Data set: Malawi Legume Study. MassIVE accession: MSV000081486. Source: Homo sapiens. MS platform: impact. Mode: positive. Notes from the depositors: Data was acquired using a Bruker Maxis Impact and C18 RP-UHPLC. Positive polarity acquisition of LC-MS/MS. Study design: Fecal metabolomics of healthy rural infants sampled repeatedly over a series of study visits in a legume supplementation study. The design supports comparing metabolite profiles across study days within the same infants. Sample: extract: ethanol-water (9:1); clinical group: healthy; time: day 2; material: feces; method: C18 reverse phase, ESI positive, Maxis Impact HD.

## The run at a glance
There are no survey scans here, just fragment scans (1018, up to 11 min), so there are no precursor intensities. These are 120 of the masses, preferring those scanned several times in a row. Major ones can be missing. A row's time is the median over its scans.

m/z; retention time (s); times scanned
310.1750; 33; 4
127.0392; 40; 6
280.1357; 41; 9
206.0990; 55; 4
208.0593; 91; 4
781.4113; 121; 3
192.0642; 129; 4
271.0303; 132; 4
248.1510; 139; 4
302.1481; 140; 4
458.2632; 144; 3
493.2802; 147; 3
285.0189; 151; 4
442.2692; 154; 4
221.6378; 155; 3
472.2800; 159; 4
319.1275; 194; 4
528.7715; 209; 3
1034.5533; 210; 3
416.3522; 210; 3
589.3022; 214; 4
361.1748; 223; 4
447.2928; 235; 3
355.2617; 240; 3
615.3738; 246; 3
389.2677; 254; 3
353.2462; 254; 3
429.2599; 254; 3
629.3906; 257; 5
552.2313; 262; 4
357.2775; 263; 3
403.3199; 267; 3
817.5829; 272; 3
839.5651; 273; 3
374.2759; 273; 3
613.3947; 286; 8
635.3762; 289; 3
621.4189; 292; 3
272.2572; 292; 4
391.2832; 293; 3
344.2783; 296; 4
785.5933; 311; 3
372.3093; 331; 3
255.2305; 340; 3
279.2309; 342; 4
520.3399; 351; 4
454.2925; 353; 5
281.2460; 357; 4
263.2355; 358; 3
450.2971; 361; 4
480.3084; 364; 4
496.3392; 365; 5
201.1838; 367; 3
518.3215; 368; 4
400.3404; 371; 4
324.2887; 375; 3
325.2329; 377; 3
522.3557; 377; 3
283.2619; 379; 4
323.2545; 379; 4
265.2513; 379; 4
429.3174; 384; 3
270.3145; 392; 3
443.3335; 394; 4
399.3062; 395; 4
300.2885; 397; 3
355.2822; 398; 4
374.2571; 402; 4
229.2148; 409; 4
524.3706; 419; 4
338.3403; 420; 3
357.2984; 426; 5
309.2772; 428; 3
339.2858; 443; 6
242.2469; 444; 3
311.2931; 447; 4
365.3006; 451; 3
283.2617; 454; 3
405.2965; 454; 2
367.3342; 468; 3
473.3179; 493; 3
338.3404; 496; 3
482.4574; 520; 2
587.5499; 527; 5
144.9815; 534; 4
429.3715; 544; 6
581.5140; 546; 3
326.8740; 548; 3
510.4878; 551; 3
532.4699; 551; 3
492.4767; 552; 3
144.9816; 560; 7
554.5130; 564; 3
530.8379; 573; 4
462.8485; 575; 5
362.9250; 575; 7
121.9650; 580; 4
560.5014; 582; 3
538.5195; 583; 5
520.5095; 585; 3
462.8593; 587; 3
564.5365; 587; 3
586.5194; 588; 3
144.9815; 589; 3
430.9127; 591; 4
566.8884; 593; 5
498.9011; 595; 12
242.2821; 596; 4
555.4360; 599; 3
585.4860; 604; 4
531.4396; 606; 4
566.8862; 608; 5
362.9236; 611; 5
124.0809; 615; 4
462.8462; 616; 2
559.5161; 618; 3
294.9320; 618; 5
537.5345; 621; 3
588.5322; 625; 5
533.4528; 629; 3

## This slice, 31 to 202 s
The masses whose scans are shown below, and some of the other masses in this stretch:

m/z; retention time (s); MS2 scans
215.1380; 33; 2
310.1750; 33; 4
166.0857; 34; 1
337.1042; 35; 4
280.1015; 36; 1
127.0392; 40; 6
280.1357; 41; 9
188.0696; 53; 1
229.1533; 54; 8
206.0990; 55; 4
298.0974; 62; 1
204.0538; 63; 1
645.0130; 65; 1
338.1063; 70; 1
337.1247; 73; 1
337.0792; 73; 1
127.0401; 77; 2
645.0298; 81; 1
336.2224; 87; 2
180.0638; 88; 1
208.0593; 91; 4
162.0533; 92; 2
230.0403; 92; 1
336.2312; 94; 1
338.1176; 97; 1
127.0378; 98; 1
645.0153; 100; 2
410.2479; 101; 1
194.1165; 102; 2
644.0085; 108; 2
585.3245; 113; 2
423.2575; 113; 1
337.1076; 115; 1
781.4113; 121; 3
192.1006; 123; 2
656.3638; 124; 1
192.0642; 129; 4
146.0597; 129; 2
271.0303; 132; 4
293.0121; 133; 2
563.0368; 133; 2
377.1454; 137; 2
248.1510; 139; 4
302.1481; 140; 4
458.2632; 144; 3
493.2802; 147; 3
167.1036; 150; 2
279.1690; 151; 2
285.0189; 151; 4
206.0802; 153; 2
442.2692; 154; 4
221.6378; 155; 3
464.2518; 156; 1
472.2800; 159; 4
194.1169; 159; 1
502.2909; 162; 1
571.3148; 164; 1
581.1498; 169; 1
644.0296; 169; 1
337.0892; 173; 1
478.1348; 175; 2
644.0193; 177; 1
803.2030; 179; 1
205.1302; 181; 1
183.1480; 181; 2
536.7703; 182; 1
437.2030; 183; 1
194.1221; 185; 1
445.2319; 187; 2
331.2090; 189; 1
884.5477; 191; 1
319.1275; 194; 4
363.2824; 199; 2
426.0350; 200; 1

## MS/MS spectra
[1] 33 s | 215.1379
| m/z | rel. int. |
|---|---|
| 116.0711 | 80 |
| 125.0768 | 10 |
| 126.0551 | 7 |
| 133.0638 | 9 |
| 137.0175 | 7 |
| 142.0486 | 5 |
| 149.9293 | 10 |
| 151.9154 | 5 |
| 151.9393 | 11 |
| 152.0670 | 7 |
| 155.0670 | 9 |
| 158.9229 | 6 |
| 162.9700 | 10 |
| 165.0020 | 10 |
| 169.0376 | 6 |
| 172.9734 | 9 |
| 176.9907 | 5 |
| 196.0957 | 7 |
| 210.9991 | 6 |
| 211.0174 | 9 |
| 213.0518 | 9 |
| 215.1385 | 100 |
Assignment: Ion C10H19N2O3+, likely [M+H]+ of C10H18N2O3; structure open. This scan alone may not settle the call. Estimated probability 0.81.
Peak assignments:
- 116.0711: C5H10NO2+ (loss of C5H9NO)
- 126.0551: C6H8NO2+ (loss of C4H11NO)
- 133.0638: C9H9O+
- 142.0486: C6H8NO3+ (loss of C4H11N)
- 215.1385: precursor
Possible structures for C10H18N2O3 [M+H]+ (probability):
- Valylproline, CC(C)C(N)C(=O)N1CCCC1C(=O)O: 0.11
- other: 0.89

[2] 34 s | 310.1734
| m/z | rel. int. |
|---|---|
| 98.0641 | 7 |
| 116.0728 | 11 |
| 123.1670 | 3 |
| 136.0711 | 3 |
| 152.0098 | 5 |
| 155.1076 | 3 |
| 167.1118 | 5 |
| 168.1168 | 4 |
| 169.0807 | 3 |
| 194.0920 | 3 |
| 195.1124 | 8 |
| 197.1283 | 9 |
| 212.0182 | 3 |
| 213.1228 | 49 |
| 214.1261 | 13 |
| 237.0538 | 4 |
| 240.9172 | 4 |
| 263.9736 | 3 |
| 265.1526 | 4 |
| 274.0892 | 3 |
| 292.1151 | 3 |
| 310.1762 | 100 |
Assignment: Tentative composition C15H24N3O4+. Estimated probability 0.57.
Peak assignments:
- 136.0711: C3H10N3O3+ (loss of C12H14O)
- 155.1076: C9H15O2+ (loss of C6H9N3O2)
- 194.0920: C9H12N3O2+ (loss of C6H12O2)
- 195.1124: C10H15N2O2+ (loss of C5H9NO2)
- 197.1283: C10H17N2O2+ (loss of C5H7NO2)
- 213.1228: C10H17N2O3+ (loss of C5H7NO)
- 265.1526: C14H21N2O3+ (loss of CH3NO)
- 310.1762: precursor
Possible structures for C15H23N3O4 [M+H]+ (probability):
- Pro-Pro-Pro, O=C(O)C1CCCN1C(=O)C1CCCN1C(=O)C1CCCN1: 0.40
- other: 0.60

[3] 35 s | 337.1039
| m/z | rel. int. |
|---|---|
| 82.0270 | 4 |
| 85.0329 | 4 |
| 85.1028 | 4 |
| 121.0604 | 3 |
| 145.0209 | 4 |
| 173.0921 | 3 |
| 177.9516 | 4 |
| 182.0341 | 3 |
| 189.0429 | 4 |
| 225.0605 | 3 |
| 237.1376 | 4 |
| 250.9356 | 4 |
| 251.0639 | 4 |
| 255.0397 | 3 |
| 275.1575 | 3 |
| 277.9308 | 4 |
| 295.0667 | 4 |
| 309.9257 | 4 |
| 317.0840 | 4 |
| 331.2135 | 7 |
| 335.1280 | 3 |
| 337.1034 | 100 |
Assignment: The ion is C18H18NaO5+. This ion alone may not settle the call.

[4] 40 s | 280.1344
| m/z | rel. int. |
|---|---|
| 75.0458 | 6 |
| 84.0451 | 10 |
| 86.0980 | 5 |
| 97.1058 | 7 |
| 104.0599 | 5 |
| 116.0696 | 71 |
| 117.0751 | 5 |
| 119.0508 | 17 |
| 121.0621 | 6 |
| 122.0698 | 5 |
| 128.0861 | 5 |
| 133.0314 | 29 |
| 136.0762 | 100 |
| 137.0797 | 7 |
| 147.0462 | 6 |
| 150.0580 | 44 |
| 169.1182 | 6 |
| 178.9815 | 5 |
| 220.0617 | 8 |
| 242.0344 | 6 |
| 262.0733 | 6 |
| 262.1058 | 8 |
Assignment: Low-mass fragments fit 116.0696 C5H10NO2+, 84.0451 C4H6NO+. Tentative formulas, best first: C15H22NO2S+, score 0.23. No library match.

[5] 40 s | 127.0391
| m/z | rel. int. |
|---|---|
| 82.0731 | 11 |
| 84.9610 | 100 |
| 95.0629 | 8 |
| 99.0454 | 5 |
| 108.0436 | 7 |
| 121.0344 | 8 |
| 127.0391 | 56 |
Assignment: The ion is C6H7O3+. This scan alone may not settle the call. Much of the strong signal is not assigned to this ion.

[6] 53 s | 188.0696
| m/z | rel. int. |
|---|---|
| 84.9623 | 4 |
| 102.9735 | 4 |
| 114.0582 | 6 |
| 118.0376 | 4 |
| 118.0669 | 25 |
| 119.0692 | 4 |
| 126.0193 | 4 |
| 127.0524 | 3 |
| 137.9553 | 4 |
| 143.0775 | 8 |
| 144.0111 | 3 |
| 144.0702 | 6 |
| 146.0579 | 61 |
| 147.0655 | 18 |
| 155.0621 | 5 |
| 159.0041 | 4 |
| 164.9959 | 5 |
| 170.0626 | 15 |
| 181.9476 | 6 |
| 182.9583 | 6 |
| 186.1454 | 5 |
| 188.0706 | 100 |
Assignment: The ion is C11H10NO2+.

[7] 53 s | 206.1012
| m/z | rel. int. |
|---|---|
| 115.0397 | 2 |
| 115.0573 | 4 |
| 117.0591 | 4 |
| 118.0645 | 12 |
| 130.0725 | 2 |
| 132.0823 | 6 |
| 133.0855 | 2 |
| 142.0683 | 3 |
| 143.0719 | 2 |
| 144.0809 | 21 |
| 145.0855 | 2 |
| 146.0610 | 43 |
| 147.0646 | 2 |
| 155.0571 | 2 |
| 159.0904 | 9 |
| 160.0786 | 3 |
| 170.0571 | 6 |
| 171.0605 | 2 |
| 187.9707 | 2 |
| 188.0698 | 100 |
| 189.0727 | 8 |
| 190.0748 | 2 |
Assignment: Low-mass fragments fit 144.0809 C10H10N+. No confident formula. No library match.

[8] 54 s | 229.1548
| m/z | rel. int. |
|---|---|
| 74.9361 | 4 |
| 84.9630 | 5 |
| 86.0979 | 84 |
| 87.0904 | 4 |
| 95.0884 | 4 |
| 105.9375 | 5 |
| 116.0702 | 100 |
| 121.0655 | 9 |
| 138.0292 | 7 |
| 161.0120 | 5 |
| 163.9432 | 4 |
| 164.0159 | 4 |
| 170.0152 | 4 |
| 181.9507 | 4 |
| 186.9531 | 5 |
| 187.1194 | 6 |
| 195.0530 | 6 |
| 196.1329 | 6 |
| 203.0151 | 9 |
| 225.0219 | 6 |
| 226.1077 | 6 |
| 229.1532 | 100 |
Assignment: Ion C11H21N2O3+, likely [M+H]+ of C11H20N2O3; structure open. Estimated probability 0.83. Likely class: Carboxylic acids and derivatives.
Peak assignments:
- 116.0702: C5H10NO2+ (loss of C6H11NO)
- 121.0655: C8H9O+
- 229.1532: precursor
Possible structures for C11H20N2O3 [M+H]+ (probability):
- H-Ile-Pro-OH, CCC(C)C(N)C(=O)N1CCCC1C(=O)O: 0.15
- Leucylproline, CC(C)CC(N)C(=O)N1CCCC1C(=O)O: 0.09
- other: 0.76

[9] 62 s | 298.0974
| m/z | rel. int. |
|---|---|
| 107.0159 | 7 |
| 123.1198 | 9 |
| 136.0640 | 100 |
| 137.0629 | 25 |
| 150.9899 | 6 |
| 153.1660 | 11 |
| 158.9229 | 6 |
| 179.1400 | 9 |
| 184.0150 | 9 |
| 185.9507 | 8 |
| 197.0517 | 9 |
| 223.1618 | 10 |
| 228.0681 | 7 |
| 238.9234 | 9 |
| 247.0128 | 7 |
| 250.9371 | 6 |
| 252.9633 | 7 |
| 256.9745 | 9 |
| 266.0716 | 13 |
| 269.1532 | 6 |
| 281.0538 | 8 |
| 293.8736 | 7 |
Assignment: [M+H]+ of C11H15N5O3S; best candidate, uncertain: 5'-methylthioadenosine, CSCC1OC(n2cnc3c(N)ncnc32)C(O)C1O. This scan alone may not settle the call. Estimated probability 0.68.
Peak assignments:
- 107.0159: C3H7O2S+ (loss of C8H9N5O)
- 137.0629: C5H13O2S+ (loss of C6H3N5O)
- 266.0716: C10H12N5O2S+ (loss of CH4O)
Possible structures for C11H15N5O3S [M+H]+ (probability):
- 5'-methylthioadenosine, CSCC1OC(n2cnc3c(N)ncnc32)C(O)C1O: 0.68
- other: 0.32

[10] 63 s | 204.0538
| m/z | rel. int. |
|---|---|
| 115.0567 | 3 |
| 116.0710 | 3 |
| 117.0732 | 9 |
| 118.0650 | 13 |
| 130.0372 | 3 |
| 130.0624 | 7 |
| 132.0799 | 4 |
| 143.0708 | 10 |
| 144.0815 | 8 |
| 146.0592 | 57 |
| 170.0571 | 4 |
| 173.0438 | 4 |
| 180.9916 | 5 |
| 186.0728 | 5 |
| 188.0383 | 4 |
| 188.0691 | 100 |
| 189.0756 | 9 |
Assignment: Probably not a sample metabolite as such: calcium adduct ion, CaC6H14NO4+. Estimated probability 0.66.

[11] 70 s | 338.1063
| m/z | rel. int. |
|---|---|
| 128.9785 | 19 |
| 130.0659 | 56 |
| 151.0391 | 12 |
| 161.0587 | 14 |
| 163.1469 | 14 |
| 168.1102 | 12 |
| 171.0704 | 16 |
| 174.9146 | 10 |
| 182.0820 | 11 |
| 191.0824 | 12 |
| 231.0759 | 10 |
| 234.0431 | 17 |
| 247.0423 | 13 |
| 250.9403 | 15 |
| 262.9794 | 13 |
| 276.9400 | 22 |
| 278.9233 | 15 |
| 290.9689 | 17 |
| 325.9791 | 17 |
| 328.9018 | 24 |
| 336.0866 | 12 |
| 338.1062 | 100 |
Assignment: Precursor loses C3H9NO2 to 247.0423. No confident formula. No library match.

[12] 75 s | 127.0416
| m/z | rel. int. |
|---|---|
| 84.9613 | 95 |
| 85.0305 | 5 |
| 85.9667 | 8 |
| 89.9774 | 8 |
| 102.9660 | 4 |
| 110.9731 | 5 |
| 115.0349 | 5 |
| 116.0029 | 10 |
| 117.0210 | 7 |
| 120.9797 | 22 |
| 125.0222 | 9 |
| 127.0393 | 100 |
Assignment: Reads as inorganic or metal-containing ion. Estimated probability 0.80.

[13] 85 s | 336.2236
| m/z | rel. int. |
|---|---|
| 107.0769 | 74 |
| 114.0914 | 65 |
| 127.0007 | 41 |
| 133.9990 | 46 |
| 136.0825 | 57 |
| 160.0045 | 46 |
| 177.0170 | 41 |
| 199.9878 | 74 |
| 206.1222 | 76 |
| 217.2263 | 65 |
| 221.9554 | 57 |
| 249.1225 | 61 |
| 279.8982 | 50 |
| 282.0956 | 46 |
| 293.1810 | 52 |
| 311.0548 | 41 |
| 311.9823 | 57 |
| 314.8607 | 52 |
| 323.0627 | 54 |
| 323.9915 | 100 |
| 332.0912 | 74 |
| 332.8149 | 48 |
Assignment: The ion is C18H30N3O3+. This scan alone may not settle the call. Much of the strong signal is not assigned to this ion.

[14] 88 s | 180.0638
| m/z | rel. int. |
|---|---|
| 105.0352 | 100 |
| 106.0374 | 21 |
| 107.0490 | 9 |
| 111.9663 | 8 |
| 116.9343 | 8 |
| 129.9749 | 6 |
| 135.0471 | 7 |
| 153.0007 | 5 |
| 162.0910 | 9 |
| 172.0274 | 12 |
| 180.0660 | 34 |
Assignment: The ion is C9H10NO3+. This scan alone may not settle the call. Much of the strong signal is not assigned to this ion.

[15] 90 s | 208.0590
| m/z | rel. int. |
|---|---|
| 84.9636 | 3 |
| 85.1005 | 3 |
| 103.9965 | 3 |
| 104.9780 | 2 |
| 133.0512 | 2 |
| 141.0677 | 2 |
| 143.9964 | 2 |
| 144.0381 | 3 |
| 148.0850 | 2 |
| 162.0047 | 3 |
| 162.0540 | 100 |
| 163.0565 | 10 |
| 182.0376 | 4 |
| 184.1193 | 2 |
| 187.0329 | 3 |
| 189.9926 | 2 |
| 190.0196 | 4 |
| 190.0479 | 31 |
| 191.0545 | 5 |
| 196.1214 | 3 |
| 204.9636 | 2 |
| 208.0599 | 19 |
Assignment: Ion C10H10NO4+, likely [M+H]+ of C10H9NO4; structure open. This scan alone may not settle the call. Estimated probability 0.92.
Peak assignments:
- 162.0540: C9H8NO2+ (loss of CH2O2)
- 190.0479: C10H8NO3+ (loss of H2O)
- 208.0599: precursor

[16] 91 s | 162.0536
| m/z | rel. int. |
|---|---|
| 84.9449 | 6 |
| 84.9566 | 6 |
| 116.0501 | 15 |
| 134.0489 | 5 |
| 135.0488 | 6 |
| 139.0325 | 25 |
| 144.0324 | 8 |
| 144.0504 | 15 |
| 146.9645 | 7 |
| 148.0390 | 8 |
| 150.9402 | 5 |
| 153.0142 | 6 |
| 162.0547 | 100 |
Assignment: The ion is C9H8NO2+. This scan alone may not settle the call.

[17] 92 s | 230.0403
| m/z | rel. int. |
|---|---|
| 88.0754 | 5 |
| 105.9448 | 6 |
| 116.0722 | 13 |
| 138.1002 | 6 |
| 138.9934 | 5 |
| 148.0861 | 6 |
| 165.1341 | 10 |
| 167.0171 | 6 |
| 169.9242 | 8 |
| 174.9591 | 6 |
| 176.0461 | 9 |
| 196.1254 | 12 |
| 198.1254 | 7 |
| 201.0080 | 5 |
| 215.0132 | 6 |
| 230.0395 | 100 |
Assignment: Appears at about the same time as scan 15, and the two masses fit one molecule, C10H9NO4, as [M+H]+ there and [M+Na]+ here. That would make the ion C10H9NNaO4+.

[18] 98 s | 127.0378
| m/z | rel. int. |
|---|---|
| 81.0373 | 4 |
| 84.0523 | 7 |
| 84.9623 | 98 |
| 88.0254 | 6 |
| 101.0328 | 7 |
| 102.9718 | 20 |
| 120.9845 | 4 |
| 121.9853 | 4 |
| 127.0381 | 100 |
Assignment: Reads as inorganic or metal-containing ion. Estimated probability 0.80.

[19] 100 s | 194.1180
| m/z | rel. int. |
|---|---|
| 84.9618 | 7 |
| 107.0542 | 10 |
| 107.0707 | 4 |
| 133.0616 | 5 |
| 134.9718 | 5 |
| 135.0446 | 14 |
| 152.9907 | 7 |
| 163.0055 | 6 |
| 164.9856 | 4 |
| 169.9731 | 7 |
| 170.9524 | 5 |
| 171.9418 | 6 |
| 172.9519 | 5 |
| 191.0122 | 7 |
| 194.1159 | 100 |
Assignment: The ion is C11H16NO2+. This scan alone may not settle the call.

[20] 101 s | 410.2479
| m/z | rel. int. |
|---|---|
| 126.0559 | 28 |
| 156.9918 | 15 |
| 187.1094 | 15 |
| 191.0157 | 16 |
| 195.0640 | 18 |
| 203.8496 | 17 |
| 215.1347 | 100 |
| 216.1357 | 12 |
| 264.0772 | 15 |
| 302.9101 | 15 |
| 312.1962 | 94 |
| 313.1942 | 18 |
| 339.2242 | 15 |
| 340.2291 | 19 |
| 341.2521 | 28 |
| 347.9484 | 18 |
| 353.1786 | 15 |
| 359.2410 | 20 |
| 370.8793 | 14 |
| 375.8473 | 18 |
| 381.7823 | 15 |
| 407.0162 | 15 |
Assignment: Tentative composition C20H33N4O5+. The selected precursor is its M+1 isotope peak.

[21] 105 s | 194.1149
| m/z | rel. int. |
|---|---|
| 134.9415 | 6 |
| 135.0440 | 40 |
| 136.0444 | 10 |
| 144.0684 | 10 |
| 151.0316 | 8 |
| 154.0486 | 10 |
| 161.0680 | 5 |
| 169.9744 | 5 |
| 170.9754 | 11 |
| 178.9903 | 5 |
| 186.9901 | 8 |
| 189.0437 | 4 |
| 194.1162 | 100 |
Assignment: The ion is C11H16NO2+. This scan alone may not settle the call.

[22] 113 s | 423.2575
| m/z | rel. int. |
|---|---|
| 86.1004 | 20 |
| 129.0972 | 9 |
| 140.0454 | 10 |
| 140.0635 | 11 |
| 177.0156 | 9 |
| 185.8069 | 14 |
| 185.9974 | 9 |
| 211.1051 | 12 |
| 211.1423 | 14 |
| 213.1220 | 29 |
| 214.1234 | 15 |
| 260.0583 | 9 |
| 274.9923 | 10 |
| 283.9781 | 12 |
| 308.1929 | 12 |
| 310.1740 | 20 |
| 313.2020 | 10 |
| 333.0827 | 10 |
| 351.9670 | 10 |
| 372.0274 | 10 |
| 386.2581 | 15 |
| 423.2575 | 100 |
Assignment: The ion is C21H35N4O5+. This scan alone may not settle the call.

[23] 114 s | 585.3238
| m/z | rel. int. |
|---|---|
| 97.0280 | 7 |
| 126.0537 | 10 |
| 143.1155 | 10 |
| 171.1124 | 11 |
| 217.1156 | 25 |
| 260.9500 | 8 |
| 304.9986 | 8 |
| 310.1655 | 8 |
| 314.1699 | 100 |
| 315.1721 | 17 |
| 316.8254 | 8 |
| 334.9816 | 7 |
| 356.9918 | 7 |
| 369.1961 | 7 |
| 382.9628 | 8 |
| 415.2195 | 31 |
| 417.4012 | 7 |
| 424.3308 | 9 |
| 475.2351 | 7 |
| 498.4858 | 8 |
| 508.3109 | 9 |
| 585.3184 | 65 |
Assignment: Ion C26H45N6O9+, likely [M+H]+ of C26H44N6O9; structure open. This scan alone may not settle the call. Estimated probability 0.91.
Peak assignments:
- 97.0280: C5H5O2+
- 126.0537: C6H8NO2+
- 171.1124: C8H15N2O2+
- 314.1699: C14H24N3O5+
- 369.1961: C13H29N4O8+
- 475.2351: C20H35N4O9+ (loss of C6H10N2)
- 508.3109: C25H42N5O6+ (loss of CH3NO3)
- 585.3184: precursor
Possible structures for C26H44N6O9 [M+H]+ (probability):
- CC(N)C(=O)NC(C(=O)NC(C(=O)N1CCCC1C(=O)N1CCCC1C(=O)NC(C(=O)O)C(C)O)C(C)O)C(C)C (in silico): 0.14
- other: 0.86

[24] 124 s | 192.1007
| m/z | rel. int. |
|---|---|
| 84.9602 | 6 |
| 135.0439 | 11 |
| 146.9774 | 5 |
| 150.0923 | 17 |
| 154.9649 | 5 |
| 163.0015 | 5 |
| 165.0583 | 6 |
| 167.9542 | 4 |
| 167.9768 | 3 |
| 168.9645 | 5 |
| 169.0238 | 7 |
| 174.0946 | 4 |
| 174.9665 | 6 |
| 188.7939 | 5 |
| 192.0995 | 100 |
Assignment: Tentative composition C11H14NO2+.

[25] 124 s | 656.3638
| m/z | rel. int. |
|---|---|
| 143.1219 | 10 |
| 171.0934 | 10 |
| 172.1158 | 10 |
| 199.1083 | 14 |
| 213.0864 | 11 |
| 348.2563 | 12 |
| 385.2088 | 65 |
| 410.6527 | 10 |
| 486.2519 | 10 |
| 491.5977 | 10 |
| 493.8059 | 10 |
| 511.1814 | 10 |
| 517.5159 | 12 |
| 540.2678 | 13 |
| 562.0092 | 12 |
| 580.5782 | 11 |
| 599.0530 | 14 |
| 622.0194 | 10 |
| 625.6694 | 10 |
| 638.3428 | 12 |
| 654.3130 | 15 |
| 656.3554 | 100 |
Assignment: The ion is C29H50N7O10+. This scan alone may not settle the call.

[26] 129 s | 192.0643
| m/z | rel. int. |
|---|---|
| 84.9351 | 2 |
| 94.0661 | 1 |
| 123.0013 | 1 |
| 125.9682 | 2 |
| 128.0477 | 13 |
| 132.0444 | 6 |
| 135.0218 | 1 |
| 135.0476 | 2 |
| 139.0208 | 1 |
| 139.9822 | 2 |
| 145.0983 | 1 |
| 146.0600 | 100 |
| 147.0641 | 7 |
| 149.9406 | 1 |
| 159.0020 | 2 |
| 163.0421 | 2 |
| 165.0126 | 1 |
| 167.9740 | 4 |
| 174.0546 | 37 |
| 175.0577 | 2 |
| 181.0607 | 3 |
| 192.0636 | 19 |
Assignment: [M+H]+ of C10H9NO3, probably (2-oxo-2,3-dihydro-1H-indol-3-yl)acetic acid, O=C(O)CC1C(O)=Nc2ccccc21. Estimated probability 0.78. Likely class: Indoles and derivatives.
Peak assignments:
- 128.0477: C9H6N+ (loss of CH2O2 + H2O)
- 132.0444: C8H6NO+ from *C1C(O)=Nc2ccccc21
- 146.0600: C9H8NO+ (loss of CH2O2)
- 174.0546: C10H8NO2+ (loss of H2O)
- 192.0636: precursor
Possible structures for C10H9NO3 [M+H]+ (probability):
- (2-oxo-2,3-dihydro-1H-indol-3-yl)acetic acid, O=C(O)CC1C(O)=Nc2ccccc21: 0.78
- 4-hydroxy-1,2-dihydroquinoline-2-carboxylic acid, O=C(O)C1C=C(O)c2ccccc2N1: 0.03
- other: 0.19

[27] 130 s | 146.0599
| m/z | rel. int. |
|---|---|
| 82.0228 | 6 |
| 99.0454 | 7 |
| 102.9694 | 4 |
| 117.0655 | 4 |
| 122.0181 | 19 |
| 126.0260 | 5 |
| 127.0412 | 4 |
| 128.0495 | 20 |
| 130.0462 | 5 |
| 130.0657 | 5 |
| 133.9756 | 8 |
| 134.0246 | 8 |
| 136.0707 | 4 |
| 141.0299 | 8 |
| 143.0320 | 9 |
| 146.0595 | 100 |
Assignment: Tentative composition C9H8NO+. May be an in-source fragment.

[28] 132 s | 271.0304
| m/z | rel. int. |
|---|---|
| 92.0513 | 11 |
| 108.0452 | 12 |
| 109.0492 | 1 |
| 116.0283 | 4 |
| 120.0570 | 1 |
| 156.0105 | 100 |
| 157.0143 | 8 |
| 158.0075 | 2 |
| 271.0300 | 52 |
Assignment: [M+H]+, C9H10N4O2S2, Cc1nnc(NS(=O)(=O)c2ccc(N)cc2)s1, sulfamethizole [level 2]. Belongs to Benzenoids > Benzene and substituted derivatives.
Peak assignments:
- 108.0452: C6H6NO+ (loss of C3H5N3OS2)
- 116.0283: C3H6N3S+ (loss of C6H5NO2S)
- 156.0105: C6H6NO2S+ from *S(=O)(=O)c1ccc(N)cc1
- 158.0075: C6H8NS2+ (loss of C3H3N3O2)
- 271.0300: precursor

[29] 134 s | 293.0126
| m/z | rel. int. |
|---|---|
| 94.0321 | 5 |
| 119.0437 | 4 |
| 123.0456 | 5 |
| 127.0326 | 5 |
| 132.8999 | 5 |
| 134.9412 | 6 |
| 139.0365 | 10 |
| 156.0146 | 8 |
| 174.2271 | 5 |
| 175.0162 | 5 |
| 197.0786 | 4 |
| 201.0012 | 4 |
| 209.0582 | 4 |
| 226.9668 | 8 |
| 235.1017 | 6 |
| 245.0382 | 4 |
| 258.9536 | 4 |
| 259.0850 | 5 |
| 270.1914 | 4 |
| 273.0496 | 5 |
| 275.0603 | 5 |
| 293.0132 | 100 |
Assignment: Appears at about the same time as scan 28, and the two masses fit one molecule, C9H10N4O2S2, as [M+H]+ there and [M+Na]+ here. The ion is then C9H10N4NaO2S2+.

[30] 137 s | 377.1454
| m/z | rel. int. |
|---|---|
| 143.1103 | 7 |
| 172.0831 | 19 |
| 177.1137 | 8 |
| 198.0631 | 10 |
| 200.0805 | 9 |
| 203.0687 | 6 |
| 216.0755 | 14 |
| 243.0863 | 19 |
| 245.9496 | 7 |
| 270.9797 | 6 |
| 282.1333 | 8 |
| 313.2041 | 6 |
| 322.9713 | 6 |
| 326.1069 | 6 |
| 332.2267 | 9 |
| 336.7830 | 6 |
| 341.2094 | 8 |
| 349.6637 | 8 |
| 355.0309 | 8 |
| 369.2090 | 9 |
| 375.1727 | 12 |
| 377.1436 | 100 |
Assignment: [M+H]+ of C17H20N4O6; best candidate, uncertain: Riboflavin, Cc1cc2nc3c(=O)[nH]c(=O)nc-3n(CC(O)C(O)C(O)CO)c2cc1C.

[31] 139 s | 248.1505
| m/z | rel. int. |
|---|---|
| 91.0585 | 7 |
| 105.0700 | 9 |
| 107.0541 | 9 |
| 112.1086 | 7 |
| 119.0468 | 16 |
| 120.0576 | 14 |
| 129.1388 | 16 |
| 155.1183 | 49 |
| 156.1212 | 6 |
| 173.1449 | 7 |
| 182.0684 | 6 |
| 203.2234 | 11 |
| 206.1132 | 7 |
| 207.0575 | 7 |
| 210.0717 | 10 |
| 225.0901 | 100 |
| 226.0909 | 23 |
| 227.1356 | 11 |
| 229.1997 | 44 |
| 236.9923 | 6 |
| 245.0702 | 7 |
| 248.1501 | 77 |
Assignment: Tentative composition C11H22NO5+. This scan alone may not settle the call. Much of the strong signal is not assigned to this ion.

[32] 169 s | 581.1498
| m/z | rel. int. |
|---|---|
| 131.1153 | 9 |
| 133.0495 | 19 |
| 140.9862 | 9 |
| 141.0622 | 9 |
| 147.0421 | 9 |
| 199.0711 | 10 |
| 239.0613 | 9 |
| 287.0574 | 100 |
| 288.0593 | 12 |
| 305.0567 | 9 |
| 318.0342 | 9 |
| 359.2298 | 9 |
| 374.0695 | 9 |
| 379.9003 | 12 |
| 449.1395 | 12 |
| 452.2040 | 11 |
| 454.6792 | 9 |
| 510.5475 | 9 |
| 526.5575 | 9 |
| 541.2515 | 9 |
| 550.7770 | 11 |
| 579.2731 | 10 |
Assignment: Tentative composition C26H29O15+. Estimated probability 0.79. Likely class: Flavonoids.
Peak assignments:
- 133.0495: C5H9O4+
- 287.0574: C8H15O11+
- 449.1395: C22H25O10+ (loss of C4H4O5)

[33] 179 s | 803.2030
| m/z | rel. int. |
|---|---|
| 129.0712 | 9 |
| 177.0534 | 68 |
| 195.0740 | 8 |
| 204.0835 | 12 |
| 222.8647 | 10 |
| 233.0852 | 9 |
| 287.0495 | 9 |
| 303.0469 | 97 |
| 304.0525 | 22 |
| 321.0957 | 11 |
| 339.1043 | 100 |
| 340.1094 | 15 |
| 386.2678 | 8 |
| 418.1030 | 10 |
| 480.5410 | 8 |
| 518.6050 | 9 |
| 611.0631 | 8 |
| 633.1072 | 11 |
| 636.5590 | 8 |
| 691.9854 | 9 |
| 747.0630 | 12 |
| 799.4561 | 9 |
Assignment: Ion C37H39O20+, likely [M+H]+ of C37H38O20; structure open. Estimated probability 0.70.
Peak assignments:
- 177.0534: C10H9O3+
- 303.0469: C15H11O7+
- 321.0957: C16H17O7+
- 339.1043: C16H19O8+
- 611.0631: C28H19O16+ (loss of C9H20O4)
- 633.1072: C28H25O17+ (loss of C9H14O3)
Possible structures for C37H38O20 [M+H]+ (probability):
- COc1cc(C=CC(=O)OCC2OC(OC3C(Oc4c(-c5ccc(O)c(O)c5)oc5cc(O)cc(O)c5c4=O)OC(CO)C(O)C3O)C(O)C(O)C2O)ccc1O: 0.15
- COc1cc(C=CC(=O)OCC2OC(Oc3c(-c4ccc(O)c(O)c4)oc4cc(O)cc(O)c4c3=O)C(OC3OC(CO)C(O)C(O)C3O)C(O)C2O)ccc1O: 0.11
- Quercetin 3-(2'''-feruloylsophoroside), COc1cc(C=CC(=O)OC2C(OC3C(Oc4c(-c5ccc(O)c(O)c5)oc5cc(O)cc(O)c5c4=O)OC(CO)C(O)C3O)OC(CO)C(O)C2O)ccc1O: 0.07
- other: 0.67

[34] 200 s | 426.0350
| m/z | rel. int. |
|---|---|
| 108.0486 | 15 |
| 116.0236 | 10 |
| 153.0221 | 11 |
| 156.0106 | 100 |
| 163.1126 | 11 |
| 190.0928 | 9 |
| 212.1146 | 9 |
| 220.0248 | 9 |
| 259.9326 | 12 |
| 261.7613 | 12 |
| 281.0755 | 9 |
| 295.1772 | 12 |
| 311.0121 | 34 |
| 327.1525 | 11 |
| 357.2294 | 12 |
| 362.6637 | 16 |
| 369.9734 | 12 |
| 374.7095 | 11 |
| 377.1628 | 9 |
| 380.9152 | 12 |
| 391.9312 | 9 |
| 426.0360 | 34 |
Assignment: Precursor loses C4H8 to 369.9734. No confident formula. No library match.

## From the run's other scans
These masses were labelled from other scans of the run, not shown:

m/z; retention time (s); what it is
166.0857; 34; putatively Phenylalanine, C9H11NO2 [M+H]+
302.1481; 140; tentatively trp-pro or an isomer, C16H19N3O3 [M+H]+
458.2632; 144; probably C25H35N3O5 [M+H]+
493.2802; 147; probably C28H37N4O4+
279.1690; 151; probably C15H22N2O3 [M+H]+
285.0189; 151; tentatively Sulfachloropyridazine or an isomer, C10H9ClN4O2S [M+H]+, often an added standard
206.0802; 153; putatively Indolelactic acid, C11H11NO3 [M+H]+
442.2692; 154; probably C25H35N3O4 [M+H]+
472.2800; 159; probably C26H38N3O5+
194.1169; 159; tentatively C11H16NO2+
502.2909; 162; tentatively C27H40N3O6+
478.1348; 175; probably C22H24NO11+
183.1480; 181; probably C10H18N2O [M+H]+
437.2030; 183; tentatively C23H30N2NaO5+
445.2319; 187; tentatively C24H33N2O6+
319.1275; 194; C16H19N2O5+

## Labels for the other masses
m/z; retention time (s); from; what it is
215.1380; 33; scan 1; probably C10H18N2O3 [M+H]+
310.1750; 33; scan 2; tentatively C15H24N3O4+
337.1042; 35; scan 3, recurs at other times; probably C18H18NaO5+ (perhaps background, or a peak's tail)
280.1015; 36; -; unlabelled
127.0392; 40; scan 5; probably C6H7O3+ (the spectrum may be mixed)
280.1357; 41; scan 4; unlabelled
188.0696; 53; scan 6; probably C11H10NO2+
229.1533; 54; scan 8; probably C11H20N2O3 [M+H]+
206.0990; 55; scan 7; unlabelled
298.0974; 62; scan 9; tentatively 5'-methylthioadenosine, C11H15N5O3S [M+H]+
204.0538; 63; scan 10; probably a calcium adduct ion
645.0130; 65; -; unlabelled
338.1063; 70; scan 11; unlabelled
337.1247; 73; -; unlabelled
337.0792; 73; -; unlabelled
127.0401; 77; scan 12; probably an inorganic or metal-containing ion
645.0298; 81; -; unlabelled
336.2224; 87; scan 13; probably C18H30N3O3+ (the spectrum may be mixed)
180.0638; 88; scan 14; probably C9H10NO3+ (the spectrum may be mixed)
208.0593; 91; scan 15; probably C10H9NO4 [M+H]+
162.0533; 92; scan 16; probably C9H8NO2+
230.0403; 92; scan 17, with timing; probably [M+Na]+ of the molecule that gives 208.0593 (C10H9NO4)
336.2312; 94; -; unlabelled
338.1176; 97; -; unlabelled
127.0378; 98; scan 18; probably an inorganic or metal-containing ion
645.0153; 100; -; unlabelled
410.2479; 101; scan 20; perhaps an isotope peak of C20H33N4O5+
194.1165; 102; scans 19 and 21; probably C11H16NO2+
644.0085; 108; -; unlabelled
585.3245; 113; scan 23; probably C26H44N6O9 [M+H]+
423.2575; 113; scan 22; probably C21H35N4O5+
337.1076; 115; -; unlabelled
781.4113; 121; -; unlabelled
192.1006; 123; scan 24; tentatively C11H14NO2+
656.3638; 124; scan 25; probably C29H50N7O10+
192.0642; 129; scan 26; likely (2-oxo-2,3-dihydro-1H-indol-3-yl)acetic acid, C10H9NO3 [M+H]+
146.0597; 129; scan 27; tentatively C9H8NO+
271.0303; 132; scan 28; putatively sulfamethizole, C9H10N4O2S2 [M+H]+, often an added standard
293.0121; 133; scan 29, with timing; probably [M+Na]+ of the molecule that gives 271.0303 (putatively sulfamethizole), often an added standard
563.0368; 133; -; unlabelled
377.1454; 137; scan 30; tentatively Riboflavin, C17H20N4O6 [M+H]+
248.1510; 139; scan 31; tentatively C11H22NO5+ (the spectrum may be mixed)
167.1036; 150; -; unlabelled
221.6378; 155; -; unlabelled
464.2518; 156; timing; probably [M+Na]+ of the molecule that gives 442.2692 (C25H35N3O4)
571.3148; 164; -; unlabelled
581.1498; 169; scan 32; tentatively C26H29O15+
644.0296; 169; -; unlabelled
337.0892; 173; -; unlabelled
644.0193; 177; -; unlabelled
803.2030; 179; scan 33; probably C37H38O20 [M+H]+
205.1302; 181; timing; probably [M+Na]+ of the molecule that gives 183.1480 (C10H18N2O)
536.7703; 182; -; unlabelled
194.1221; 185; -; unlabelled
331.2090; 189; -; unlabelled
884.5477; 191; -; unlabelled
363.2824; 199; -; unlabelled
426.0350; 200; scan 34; unlabelled

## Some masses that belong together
- At 91 s, 2 masses probably come from one molecule, C10H9NO4: 208.0593 [M+H]+ and 230.0403 [M+Na]+.
- At 132 s, 2 masses probably come from one molecule, putatively sulfamethizole (C9H10N4O2S2), often an added standard: 271.0303 [M+H]+ and 293.0121 [M+Na]+.
- At 154 s, 2 masses probably come from one molecule, C25H35N3O4: 442.2692 [M+H]+ and 464.2518 [M+Na]+.
- At 181 s, 2 masses probably come from one molecule, C10H18N2O: 183.1480 [M+H]+ and 205.1302 [M+Na]+.